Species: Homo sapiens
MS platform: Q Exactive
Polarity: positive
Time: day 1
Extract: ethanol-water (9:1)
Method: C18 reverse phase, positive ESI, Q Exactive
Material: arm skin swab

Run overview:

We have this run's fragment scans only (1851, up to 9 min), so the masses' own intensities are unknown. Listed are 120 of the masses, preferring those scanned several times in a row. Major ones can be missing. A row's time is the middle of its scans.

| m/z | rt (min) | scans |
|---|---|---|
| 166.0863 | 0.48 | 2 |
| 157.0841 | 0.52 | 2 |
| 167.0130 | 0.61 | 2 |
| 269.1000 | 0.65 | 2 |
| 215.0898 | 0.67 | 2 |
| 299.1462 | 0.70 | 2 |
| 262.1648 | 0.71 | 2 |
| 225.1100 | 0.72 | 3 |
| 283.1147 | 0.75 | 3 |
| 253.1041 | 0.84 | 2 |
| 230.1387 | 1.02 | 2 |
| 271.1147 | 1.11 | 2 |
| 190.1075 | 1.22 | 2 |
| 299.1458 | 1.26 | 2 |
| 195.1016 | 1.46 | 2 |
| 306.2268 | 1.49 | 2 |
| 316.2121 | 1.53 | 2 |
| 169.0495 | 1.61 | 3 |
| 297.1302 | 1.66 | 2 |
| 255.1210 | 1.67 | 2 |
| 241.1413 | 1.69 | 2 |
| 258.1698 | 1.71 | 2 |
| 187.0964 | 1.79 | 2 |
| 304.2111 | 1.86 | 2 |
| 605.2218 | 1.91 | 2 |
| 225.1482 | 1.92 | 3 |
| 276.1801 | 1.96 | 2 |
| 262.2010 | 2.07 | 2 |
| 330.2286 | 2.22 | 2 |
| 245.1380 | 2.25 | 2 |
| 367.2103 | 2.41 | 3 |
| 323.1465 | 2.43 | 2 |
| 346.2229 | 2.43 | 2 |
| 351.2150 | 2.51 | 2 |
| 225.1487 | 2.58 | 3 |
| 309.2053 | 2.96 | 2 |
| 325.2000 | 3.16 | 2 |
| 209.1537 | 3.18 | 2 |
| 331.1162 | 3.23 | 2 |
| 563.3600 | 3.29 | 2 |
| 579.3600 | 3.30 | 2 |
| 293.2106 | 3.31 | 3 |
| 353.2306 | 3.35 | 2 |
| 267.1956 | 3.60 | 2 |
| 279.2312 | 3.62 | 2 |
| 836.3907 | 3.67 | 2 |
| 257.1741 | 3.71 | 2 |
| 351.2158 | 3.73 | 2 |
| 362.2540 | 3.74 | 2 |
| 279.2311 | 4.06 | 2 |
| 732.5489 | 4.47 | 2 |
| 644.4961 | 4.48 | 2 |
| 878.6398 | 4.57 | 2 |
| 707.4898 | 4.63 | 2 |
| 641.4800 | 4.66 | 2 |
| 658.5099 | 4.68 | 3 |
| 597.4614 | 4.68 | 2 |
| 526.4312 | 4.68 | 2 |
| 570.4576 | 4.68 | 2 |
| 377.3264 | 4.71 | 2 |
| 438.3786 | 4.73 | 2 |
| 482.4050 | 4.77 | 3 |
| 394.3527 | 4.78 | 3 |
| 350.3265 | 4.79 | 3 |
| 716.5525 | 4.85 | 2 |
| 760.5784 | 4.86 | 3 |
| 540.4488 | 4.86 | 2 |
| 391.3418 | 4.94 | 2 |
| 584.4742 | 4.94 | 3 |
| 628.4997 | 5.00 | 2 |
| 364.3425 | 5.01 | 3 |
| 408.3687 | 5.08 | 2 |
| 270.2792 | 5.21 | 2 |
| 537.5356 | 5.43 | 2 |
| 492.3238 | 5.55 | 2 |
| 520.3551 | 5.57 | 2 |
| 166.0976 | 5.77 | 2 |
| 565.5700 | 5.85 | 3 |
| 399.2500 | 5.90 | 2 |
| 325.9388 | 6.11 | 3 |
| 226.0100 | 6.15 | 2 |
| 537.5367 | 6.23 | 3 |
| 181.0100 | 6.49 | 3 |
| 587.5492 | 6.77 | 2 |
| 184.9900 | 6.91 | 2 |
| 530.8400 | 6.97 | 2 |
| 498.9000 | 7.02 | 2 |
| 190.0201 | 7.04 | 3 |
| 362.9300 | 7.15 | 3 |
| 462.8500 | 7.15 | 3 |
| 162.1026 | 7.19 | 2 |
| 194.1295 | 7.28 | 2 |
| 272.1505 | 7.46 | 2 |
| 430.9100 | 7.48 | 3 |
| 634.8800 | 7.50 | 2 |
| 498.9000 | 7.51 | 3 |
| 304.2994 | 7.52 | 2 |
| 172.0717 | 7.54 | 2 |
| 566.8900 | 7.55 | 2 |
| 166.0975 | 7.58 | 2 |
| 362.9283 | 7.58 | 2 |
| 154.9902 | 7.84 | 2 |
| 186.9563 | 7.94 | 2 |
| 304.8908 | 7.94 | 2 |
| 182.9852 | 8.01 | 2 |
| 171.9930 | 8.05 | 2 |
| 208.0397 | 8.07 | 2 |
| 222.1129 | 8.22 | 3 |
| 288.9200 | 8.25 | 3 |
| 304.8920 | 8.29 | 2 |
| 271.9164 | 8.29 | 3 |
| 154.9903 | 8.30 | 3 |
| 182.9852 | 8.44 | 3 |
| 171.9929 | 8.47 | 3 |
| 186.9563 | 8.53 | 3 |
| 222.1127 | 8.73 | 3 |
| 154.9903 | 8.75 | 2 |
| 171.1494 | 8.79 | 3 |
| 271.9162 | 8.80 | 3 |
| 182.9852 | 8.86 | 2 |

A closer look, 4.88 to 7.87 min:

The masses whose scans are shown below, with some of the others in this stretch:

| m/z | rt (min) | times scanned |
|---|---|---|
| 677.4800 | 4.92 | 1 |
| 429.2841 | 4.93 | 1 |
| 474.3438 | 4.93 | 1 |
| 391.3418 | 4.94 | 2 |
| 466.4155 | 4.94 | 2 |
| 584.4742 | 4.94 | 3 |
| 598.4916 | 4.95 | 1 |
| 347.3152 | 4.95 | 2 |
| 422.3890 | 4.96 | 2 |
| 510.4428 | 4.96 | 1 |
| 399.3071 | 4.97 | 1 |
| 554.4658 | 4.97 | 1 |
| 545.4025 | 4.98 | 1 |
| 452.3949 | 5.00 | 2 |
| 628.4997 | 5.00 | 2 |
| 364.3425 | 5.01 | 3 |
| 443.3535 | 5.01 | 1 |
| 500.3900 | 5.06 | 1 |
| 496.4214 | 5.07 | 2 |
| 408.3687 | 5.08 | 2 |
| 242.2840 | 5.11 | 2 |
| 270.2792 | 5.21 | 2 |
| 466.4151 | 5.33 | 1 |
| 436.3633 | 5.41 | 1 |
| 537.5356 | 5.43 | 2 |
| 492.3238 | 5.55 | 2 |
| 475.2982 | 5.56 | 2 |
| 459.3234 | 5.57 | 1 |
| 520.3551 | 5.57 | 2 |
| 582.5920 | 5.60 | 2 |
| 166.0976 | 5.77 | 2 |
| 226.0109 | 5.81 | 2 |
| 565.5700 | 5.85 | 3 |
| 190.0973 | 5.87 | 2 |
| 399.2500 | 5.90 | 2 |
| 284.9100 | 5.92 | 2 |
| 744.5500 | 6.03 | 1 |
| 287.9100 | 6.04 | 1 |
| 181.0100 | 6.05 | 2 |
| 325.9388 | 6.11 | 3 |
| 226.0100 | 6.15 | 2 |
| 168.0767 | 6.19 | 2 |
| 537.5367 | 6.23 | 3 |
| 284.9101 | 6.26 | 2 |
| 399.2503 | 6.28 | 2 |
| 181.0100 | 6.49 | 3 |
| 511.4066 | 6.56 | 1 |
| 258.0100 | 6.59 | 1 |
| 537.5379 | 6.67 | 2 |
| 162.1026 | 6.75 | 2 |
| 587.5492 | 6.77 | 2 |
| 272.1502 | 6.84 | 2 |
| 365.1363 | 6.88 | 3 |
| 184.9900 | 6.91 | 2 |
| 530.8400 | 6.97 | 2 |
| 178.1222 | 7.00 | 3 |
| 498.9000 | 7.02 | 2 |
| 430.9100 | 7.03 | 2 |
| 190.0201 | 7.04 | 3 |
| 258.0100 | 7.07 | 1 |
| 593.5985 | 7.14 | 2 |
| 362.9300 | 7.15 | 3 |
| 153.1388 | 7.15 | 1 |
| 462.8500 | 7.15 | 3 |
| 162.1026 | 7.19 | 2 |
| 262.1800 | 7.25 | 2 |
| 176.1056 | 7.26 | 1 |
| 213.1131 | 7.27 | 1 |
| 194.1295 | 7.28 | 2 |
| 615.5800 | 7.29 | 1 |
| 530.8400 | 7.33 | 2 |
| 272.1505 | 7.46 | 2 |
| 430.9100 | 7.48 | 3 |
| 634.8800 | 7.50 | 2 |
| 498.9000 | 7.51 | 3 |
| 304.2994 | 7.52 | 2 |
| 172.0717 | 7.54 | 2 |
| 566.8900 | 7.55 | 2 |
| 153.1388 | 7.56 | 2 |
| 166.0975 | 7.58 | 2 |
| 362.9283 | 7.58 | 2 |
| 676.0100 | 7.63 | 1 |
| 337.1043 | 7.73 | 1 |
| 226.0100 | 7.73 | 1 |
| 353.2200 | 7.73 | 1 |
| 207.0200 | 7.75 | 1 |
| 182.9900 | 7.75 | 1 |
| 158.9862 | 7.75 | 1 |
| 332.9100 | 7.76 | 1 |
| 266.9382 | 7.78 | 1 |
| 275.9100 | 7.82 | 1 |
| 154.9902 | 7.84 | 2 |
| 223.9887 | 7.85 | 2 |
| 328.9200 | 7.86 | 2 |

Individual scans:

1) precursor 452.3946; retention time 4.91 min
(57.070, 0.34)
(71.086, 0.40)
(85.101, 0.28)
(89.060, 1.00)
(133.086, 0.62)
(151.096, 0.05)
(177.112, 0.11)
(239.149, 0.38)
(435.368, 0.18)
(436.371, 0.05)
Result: [M+NH4]+ of C24H50O6; a weak lead is CCCCCCCCCCCCCCOCCOCCOCCOCCOCCO or something close to it.
Peaks:
  57.070 = C4H9+
  71.086 = C5H11+
  85.101 = C6H13+
  151.096 = C6H15O4+
  239.149 = C10H23O6+
  435.368 = C24H51O6+ loss of NH3

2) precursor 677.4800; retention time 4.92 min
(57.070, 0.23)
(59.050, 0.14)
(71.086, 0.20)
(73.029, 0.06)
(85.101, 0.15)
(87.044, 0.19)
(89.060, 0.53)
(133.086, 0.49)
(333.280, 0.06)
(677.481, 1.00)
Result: Tentative composition C34H70NaO11+. Another ion of the same compound would help confirm this.
Peaks:
  57.070 = C4H9+
  59.050 = C3H7O+
  71.086 = C5H11+
  73.029 = C3H5O2+
  85.101 = C6H13+
  87.044 = C4H7O2+
  89.060 = C4H9O2+
  133.086 = C6H13O3+
  333.280 = C22H37O2+
  677.481 = precursor

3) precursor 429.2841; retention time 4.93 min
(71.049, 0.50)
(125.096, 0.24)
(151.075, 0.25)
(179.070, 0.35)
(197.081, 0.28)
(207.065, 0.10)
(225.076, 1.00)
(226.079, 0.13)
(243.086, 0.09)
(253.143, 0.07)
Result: Ion C23H41O7+, likely [M+H]+ of C23H40O7; structure open.
Peaks:
  71.049 = C4H7O+
  125.096 = C8H13O+
  151.075 = C9H11O2+
  179.070 = C10H11O3+
  197.081 = C10H13O4+
  207.065 = C11H11O4+
  225.076 = C11H13O5+
  243.086 = C11H15O6+ loss of C12H26O
  253.143 = C14H21O4+ loss of C9H20O3

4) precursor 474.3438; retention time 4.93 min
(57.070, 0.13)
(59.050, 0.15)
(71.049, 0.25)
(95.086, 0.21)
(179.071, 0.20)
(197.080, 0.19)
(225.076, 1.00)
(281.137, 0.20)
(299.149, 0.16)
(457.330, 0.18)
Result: Low-mass fragments fit 95.086 C7H11+, 71.049 C4H7O+, 59.050 C3H7O+, 57.070 C4H9+. No formula scored well. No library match.

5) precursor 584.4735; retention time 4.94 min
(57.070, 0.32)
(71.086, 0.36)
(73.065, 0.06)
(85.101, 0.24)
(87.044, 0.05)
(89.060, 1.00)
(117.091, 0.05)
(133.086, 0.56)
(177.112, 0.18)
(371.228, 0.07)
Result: [M+NH4]+ of C30H62O9; a weak lead is CCCCCCCCCCCCCCOCCOCCOCCOCCOCCOCCOCCOCCO or something close to it. Class: Organooxygen compounds.
Peaks:
  57.070 = C4H9+
  71.086 = C5H11+
  73.065 = C4H9O+
  85.101 = C6H13+
  87.044 = C4H7O2+
  89.060 = C4H9O2+
  117.091 = C6H13O2+
  133.086 = C6H13O3+
  177.112 = C8H17O4+
  371.228 = C16H35O9+

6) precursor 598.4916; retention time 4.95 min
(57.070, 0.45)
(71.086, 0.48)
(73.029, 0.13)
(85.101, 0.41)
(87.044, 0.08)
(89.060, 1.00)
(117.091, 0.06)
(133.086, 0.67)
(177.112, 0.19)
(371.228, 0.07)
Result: [M+NH4]+ of C31H64O9; a weak lead is CCCCCCCCCCCCCCCOCCOCCOCCOCCOCCOCCOCCOCCO or something close to it. Class: Organooxygen compounds.
Peaks:
  57.070 = C4H9+
  71.086 = C5H11+
  73.029 = C3H5O2+
  85.101 = C6H13+
  87.044 = C4H7O2+
  117.091 = C6H13O2+
  371.228 = C16H35O9+

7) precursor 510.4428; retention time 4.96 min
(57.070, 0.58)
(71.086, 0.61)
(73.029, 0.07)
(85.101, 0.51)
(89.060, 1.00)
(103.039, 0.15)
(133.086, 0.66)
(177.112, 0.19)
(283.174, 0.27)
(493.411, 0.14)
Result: Low-mass fragments fit 103.039 C4H7O3+, 89.060 C4H9O2+, 85.101 C6H13+, 73.029 C3H5O2+, 71.086 C5H11+, 57.070 C4H9+. Often a marker: 89.060 (polyethylene glycol unit); isomers are possible. No formula scored well. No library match.

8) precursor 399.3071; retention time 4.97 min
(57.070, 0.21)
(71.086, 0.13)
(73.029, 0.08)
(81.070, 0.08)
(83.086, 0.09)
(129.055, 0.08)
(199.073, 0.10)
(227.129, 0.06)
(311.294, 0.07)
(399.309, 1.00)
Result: [M+Na]+ of C21H44O5; a weak lead is 2-[2-[2-(2-tridecoxyethoxy)ethoxy]ethoxy]ethanol, CCCCCCCCCCCCCOCCOCCOCCOCCO or something close to it. Class: Organooxygen compounds. Another ion of the same compound would help confirm this.
Peaks:
  57.070 = C4H9+
  71.086 = C5H11+
  73.029 = C3H5O2+
  81.070 = C6H9+
  83.086 = C6H11+
  129.055 = C6H9O3+
  311.294 = C20H39O2+
  399.309 = precursor

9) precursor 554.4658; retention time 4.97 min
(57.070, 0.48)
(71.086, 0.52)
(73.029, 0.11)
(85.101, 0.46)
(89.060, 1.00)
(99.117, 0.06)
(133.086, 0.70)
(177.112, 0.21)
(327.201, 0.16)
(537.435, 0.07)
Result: [M+NH4]+ of C29H60O8; a weak lead is CCCCCCCCCCCCCCCOCCOCCOCCOCCOCCOCCOCCO or something close to it. Class: Organooxygen compounds.
Peaks:
  57.070 = C4H9+
  71.086 = C5H11+
  73.029 = C3H5O2+
  85.101 = C6H13+
  99.117 = C7H15+
  327.201 = C14H31O8+
  537.435 = C29H61O8+ loss of NH3

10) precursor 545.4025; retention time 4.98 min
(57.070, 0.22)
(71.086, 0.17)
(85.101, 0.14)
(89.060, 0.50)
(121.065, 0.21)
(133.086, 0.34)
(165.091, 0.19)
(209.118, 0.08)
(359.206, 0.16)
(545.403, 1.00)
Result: Tentative composition C28H58NaO8+. Another ion of the same compound would help confirm this.
Peaks:
  57.070 = C4H9+
  71.086 = C5H11+
  85.101 = C6H13+
  121.065 = C8H9O+
  165.091 = C10H13O2+
  209.118 = C12H17O3+
  359.206 = C16H32NaO7+ loss of C12H26O
  545.403 = precursor

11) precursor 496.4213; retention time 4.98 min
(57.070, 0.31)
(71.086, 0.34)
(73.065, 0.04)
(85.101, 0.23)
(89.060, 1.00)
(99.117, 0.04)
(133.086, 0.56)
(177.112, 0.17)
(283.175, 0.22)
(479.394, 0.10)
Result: [M+NH4]+ of C26H54O7; a weak lead is 3,6,9,12,15,18-Hexaoxadotriacontan-1-ol, CCCCCCCCCCCCCCOCCOCCOCCOCCOCCOCCO or something close to it.
Peaks:
  57.070 = C4H9+
  71.086 = C5H11+
  85.101 = C6H13+
  283.175 = C12H27O7+
  479.394 = C26H55O7+ loss of NH3

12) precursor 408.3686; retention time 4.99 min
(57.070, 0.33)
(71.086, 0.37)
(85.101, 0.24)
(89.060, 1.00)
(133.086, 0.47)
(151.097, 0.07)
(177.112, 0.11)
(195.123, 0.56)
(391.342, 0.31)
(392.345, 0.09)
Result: [M+NH4]+ of C22H46O5; a weak lead is 2-[2-[2-(2-tetradecoxyethoxy)ethoxy]ethoxy]ethanol, CCCCCCCCCCCCCCOCCOCCOCCOCCO or something close to it. Class: Organooxygen compounds.
Peaks:
  57.070 = C4H9+
  71.086 = C5H11+
  85.101 = C6H13+
  151.097 = C6H15O4+
  195.123 = C8H19O5+
  391.342 = C22H47O5+ loss of NH3

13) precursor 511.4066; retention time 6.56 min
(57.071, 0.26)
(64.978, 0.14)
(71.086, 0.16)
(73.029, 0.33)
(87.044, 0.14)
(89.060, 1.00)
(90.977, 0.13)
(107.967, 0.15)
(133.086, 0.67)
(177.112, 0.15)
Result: Low-mass fragments fit 89.060 C4H9O2+, 87.044 C4H7O2+, 73.029 C3H5O2+, 71.086 C5H11+, 57.071 C4H9+. Often a marker: 89.060 (polyethylene glycol unit); isomers are possible. No formula scored well. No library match.

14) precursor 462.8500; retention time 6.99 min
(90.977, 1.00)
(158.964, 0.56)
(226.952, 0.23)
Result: Probably not a sample metabolite as such: salt cluster ion, C4H8O10Cl2Na6K+.

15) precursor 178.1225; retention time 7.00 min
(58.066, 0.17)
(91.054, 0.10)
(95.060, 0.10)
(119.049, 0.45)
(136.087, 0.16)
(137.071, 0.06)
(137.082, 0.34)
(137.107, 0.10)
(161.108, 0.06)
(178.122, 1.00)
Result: Composition C11H16NO+; not identified further. A better scan would help confirm this.

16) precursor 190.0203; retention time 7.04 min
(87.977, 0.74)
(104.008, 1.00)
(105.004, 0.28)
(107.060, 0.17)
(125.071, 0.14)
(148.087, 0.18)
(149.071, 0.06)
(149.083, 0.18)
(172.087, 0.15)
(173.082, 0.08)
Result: No formula scored well. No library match.

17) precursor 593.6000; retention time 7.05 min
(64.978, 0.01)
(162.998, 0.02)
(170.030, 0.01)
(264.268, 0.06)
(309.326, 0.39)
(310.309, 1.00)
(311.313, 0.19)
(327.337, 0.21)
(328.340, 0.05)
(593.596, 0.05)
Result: Likely CCCCCCCCCCCCCCCCCC(=O)NCCNC(=O)CCCCCCCCCCCCCCCCC or a close isomer (C38H76N2O2, [M+H]+). Class: Fatty Acyls.
Peaks:
  264.268 = C18H34N+
  309.326 = C20H41N2+
  310.309 = C20H40NO+
  327.337 = C20H43N2O+
  593.596 = precursor

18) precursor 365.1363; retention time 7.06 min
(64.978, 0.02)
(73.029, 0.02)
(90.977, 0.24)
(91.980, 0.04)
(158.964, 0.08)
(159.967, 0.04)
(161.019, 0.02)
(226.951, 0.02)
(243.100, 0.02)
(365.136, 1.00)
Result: Composition C20H22NaO5+; not identified further. Another ion of the same compound would help confirm this.

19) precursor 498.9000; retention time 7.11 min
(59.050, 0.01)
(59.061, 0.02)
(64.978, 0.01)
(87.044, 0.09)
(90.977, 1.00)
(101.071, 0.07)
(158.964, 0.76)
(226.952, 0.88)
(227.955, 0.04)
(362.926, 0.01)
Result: Likely salt cluster ion.

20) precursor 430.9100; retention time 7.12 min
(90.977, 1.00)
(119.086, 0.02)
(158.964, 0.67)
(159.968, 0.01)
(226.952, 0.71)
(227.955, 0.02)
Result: Likely salt cluster ion.

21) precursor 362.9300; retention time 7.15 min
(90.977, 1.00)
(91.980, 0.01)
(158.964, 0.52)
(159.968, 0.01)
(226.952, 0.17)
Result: Likely salt cluster ion.

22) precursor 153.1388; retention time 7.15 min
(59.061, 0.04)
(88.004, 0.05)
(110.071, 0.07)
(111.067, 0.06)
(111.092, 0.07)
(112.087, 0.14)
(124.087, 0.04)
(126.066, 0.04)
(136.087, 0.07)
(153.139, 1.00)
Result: Tentative composition C9H17N2+.

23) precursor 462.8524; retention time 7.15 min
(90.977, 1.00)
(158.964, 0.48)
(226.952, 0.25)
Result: Probably not a sample metabolite as such: salt cluster ion, C4H8O10Cl2Na6K+.

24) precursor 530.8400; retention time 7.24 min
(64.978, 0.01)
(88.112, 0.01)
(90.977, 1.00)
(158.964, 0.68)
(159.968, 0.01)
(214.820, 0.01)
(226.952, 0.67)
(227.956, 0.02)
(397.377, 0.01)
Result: Probably not a sample metabolite as such: salt cluster ion, C5H9O12Cl2Na7K+.

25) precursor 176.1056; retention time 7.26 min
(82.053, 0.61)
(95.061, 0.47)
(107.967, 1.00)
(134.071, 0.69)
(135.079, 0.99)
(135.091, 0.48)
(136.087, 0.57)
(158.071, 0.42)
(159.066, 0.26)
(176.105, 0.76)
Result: Tentative composition C11H14NO+. This spectrum alone may not be enough to confirm it.

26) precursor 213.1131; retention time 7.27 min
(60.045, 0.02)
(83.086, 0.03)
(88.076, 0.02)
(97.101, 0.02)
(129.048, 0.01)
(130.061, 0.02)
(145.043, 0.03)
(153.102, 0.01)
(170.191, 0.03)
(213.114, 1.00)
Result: Low-mass fragments fit 97.101 C7H13+, 88.076 C4H10NO+, 83.086 C6H11+, 60.045 C2H6NO+. No formula scored well. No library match.

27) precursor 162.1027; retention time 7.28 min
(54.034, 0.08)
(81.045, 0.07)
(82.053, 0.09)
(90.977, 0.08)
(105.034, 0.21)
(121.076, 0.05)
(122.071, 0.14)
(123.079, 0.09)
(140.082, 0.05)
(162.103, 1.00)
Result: Composition C9H12N3+; not identified further.
Peaks:
  54.034 = C3H4N+ loss of C6H8N2
  81.045 = C4H5N2+ loss of C5H7N
  121.076 = C7H9N2+ loss of C2H3N
  122.071 = C6H8N3+ loss of C3H4
  123.079 = C6H9N3+•
  162.103 = precursor

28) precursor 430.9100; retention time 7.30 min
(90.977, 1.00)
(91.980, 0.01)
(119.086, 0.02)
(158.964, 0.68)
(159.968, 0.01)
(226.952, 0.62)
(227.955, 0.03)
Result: Likely salt cluster ion.

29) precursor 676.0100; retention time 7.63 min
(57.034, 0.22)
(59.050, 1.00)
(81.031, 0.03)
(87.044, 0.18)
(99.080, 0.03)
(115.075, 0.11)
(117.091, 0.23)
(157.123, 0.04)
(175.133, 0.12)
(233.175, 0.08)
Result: Low-mass fragments fit 87.044 C4H7O2+, 59.050 C3H7O+, 57.034 C3H5O+. No formula scored well. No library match.

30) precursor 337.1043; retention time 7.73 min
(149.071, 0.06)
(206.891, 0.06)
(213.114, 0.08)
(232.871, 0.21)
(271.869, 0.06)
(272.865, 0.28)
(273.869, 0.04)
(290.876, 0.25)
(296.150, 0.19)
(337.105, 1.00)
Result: Composition C18H18NaO5+; not identified further. Another ion of the same compound would help confirm this.

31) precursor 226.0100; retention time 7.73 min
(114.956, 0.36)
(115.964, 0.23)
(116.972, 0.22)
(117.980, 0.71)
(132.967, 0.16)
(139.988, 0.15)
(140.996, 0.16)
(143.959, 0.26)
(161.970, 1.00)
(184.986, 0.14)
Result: Likely inorganic or metal-containing ion.

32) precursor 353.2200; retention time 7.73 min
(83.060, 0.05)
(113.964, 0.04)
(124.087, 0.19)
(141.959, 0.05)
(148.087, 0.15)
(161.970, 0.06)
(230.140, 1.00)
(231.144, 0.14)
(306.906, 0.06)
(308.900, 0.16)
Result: Probably not a sample metabolite as such: magnesium adduct ion, MgC13H35N3O4S+.

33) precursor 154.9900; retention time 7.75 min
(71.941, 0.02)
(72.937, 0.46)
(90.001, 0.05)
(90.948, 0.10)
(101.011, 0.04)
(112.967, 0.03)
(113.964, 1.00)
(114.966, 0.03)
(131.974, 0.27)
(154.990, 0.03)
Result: Likely inorganic or metal-containing ion.

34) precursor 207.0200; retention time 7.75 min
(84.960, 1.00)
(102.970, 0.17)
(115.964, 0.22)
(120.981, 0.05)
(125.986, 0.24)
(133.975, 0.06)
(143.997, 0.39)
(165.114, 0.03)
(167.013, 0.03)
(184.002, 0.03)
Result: Probably not a sample metabolite as such: calcium adduct ion, CaC8H9NO3+.

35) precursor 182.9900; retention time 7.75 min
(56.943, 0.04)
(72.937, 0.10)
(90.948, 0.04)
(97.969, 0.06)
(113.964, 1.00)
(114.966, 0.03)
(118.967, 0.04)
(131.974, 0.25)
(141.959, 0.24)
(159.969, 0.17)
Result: Likely inorganic or metal-containing ion.

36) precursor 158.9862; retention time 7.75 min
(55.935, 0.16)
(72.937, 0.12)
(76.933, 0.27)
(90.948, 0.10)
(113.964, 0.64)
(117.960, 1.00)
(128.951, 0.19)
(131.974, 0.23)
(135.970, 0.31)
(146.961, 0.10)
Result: Likely inorganic or metal-containing ion.

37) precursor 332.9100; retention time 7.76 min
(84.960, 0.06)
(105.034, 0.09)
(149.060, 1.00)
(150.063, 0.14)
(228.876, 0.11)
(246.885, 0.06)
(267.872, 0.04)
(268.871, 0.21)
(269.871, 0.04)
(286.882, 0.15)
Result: Likely inorganic or metal-containing ion.

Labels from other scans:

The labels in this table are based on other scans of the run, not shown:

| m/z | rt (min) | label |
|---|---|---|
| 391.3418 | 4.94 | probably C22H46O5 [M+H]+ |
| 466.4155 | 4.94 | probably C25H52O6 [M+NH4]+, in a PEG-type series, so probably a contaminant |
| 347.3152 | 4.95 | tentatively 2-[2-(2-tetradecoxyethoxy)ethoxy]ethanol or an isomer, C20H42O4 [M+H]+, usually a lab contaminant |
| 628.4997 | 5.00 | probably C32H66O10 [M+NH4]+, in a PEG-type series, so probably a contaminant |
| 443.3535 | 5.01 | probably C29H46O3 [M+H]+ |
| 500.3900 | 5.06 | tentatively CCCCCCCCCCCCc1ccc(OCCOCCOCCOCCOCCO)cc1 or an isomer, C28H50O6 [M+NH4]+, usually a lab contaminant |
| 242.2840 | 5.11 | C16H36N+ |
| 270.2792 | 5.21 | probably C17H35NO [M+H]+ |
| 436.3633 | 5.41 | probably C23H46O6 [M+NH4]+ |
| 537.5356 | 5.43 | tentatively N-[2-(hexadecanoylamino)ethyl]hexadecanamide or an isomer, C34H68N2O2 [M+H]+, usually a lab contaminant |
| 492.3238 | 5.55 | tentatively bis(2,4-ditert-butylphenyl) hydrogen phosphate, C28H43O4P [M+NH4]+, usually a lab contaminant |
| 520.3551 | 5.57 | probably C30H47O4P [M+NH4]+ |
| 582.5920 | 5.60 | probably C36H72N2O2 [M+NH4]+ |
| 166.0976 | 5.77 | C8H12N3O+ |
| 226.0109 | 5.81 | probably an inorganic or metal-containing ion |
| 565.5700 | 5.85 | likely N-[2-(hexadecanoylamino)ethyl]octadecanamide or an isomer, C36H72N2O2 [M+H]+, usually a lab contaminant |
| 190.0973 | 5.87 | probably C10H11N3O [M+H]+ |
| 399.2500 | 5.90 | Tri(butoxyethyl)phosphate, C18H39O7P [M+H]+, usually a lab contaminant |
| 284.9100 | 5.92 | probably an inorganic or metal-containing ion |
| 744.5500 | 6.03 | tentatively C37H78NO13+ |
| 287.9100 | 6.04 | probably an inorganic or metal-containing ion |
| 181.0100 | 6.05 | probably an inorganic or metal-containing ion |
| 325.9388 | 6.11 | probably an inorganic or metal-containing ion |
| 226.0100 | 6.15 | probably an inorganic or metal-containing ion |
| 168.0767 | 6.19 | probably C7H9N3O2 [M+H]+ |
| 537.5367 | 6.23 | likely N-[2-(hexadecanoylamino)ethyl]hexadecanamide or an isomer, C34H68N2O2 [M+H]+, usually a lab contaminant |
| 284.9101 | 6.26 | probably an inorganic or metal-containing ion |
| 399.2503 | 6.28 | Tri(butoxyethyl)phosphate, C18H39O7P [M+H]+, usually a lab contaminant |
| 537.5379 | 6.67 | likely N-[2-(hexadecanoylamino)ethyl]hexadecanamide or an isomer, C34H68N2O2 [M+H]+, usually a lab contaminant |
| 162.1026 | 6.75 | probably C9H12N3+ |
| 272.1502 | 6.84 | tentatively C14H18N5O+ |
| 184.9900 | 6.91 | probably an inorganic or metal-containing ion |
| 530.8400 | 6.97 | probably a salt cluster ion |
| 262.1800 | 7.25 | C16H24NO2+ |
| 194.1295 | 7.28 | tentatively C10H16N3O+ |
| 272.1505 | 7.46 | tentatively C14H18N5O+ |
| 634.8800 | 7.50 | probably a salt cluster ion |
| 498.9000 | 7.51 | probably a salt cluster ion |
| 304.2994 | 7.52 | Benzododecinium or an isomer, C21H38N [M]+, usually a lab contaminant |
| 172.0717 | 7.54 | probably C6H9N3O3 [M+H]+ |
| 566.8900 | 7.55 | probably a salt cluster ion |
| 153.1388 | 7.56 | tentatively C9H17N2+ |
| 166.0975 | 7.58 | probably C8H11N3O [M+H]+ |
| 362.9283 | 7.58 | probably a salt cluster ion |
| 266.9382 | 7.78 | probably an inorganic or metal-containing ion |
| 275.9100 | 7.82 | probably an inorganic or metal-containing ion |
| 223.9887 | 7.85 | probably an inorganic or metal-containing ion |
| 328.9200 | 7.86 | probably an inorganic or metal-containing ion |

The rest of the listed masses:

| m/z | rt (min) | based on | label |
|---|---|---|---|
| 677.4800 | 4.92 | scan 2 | tentatively C34H70NaO11+, in a PEG-type series, so probably a contaminant |
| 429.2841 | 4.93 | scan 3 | probably C23H40O7 [M+H]+ |
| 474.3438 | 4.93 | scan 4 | no label |
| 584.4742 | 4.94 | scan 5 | tentatively CCCCCCCCCCCCCCOCCOCCOCCOCCOCCOCCOCCOCCO or an isomer, C30H62O9 [M+NH4]+, usually a lab contaminant |
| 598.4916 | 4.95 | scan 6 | tentatively CCCCCCCCCCCCCCCOCCOCCOCCOCCOCCOCCOCCOCCO or an isomer, C31H64O9 [M+NH4]+, usually a lab contaminant |
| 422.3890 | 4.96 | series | likely an ethoxylated polymer, one of a series with steps of C2H4O |
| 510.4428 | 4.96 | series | likely an ethoxylated polymer, one of a series with steps of C2H4O |
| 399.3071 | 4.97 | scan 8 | tentatively 2-[2-[2-(2-tridecoxyethoxy)ethoxy]ethoxy]ethanol or an isomer, C21H44O5 [M+Na]+, usually a lab contaminant |
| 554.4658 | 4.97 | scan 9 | tentatively CCCCCCCCCCCCCCCOCCOCCOCCOCCOCCOCCOCCO or an isomer, C29H60O8 [M+NH4]+, usually a lab contaminant |
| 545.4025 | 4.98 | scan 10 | tentatively C28H58NaO8+, in a PEG-type series, so probably a contaminant |
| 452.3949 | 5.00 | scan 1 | tentatively CCCCCCCCCCCCCCOCCOCCOCCOCCOCCO or an isomer, C24H50O6 [M+NH4]+, usually a lab contaminant |
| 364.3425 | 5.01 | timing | probably [M+NH4]+ of the molecule that gives 347.3152 (tentatively 2-[2-(2-tetradecoxyethoxy)ethoxy]ethanol or an isomer), usually a lab contaminant |
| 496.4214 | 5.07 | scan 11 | tentatively 3,6,9,12,15,18-Hexaoxadotriacontan-1-ol or an isomer, C26H54O7 [M+NH4]+, usually a lab contaminant |
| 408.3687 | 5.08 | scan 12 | tentatively 2-[2-[2-(2-tetradecoxyethoxy)ethoxy]ethoxy]ethanol or an isomer, C22H46O5 [M+NH4]+, usually a lab contaminant |
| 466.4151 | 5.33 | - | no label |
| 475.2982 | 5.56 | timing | probably [M+H]+ of the molecule that gives 492.3238 (C28H43O4P), usually a lab contaminant |
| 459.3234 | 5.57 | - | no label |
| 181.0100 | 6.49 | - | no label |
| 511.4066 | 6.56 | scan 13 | no label |
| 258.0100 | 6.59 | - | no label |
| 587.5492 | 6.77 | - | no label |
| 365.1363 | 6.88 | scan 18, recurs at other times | probably C20H22NaO5+ (perhaps background, or a peak's tail) |
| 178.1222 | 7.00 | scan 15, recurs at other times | probably C11H16NO+ (perhaps background, or a peak's tail) |
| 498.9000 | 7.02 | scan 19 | probably a salt cluster ion |
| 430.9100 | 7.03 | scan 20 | probably a salt cluster ion |
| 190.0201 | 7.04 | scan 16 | no label |
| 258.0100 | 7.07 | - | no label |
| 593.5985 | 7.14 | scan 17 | likely CCCCCCCCCCCCCCCCCC(=O)NCCNC(=O)CCCCCCCCCCCCCCCCC or an isomer, C38H76N2O2 [M+H]+, usually a lab contaminant |
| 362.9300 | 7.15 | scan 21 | probably a salt cluster ion |
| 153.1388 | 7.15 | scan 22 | tentatively C9H17N2+ |
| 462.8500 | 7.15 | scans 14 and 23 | probably a salt cluster ion |
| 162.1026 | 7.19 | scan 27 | C9H12N3+ |
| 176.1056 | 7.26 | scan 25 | tentatively C11H14NO+ |
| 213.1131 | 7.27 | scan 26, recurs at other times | no label (perhaps background, or a peak's tail) |
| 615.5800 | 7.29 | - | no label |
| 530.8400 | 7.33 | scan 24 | probably a salt cluster ion |
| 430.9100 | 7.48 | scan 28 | probably a salt cluster ion |
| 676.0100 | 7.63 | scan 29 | no label |
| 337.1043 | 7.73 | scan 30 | probably C18H18NaO5+ |
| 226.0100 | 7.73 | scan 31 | probably an inorganic or metal-containing ion |
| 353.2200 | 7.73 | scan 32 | probably a magnesium adduct ion |
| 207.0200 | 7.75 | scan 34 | probably a calcium adduct ion |
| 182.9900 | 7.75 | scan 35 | probably an inorganic or metal-containing ion |
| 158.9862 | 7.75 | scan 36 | probably an inorganic or metal-containing ion |
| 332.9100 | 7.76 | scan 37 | probably an inorganic or metal-containing ion |
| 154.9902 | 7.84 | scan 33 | probably an inorganic or metal-containing ion |

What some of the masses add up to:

- At 4.95 min, 2 masses probably come from one molecule, tentatively 2-[2-(2-tetradecoxyethoxy)ethoxy]ethanol or an isomer (C20H42O4), usually a lab contaminant: 347.3152 [M+H]+ and 364.3425 [M+NH4]+.
- At 5.55 min, 2 masses probably come from one molecule, tentatively bis(2,4-ditert-butylphenyl) hydrogen phosphate (C28H43O4P), usually a lab contaminant: 492.3238 [M+NH4]+ and 475.2982 [M+H]+.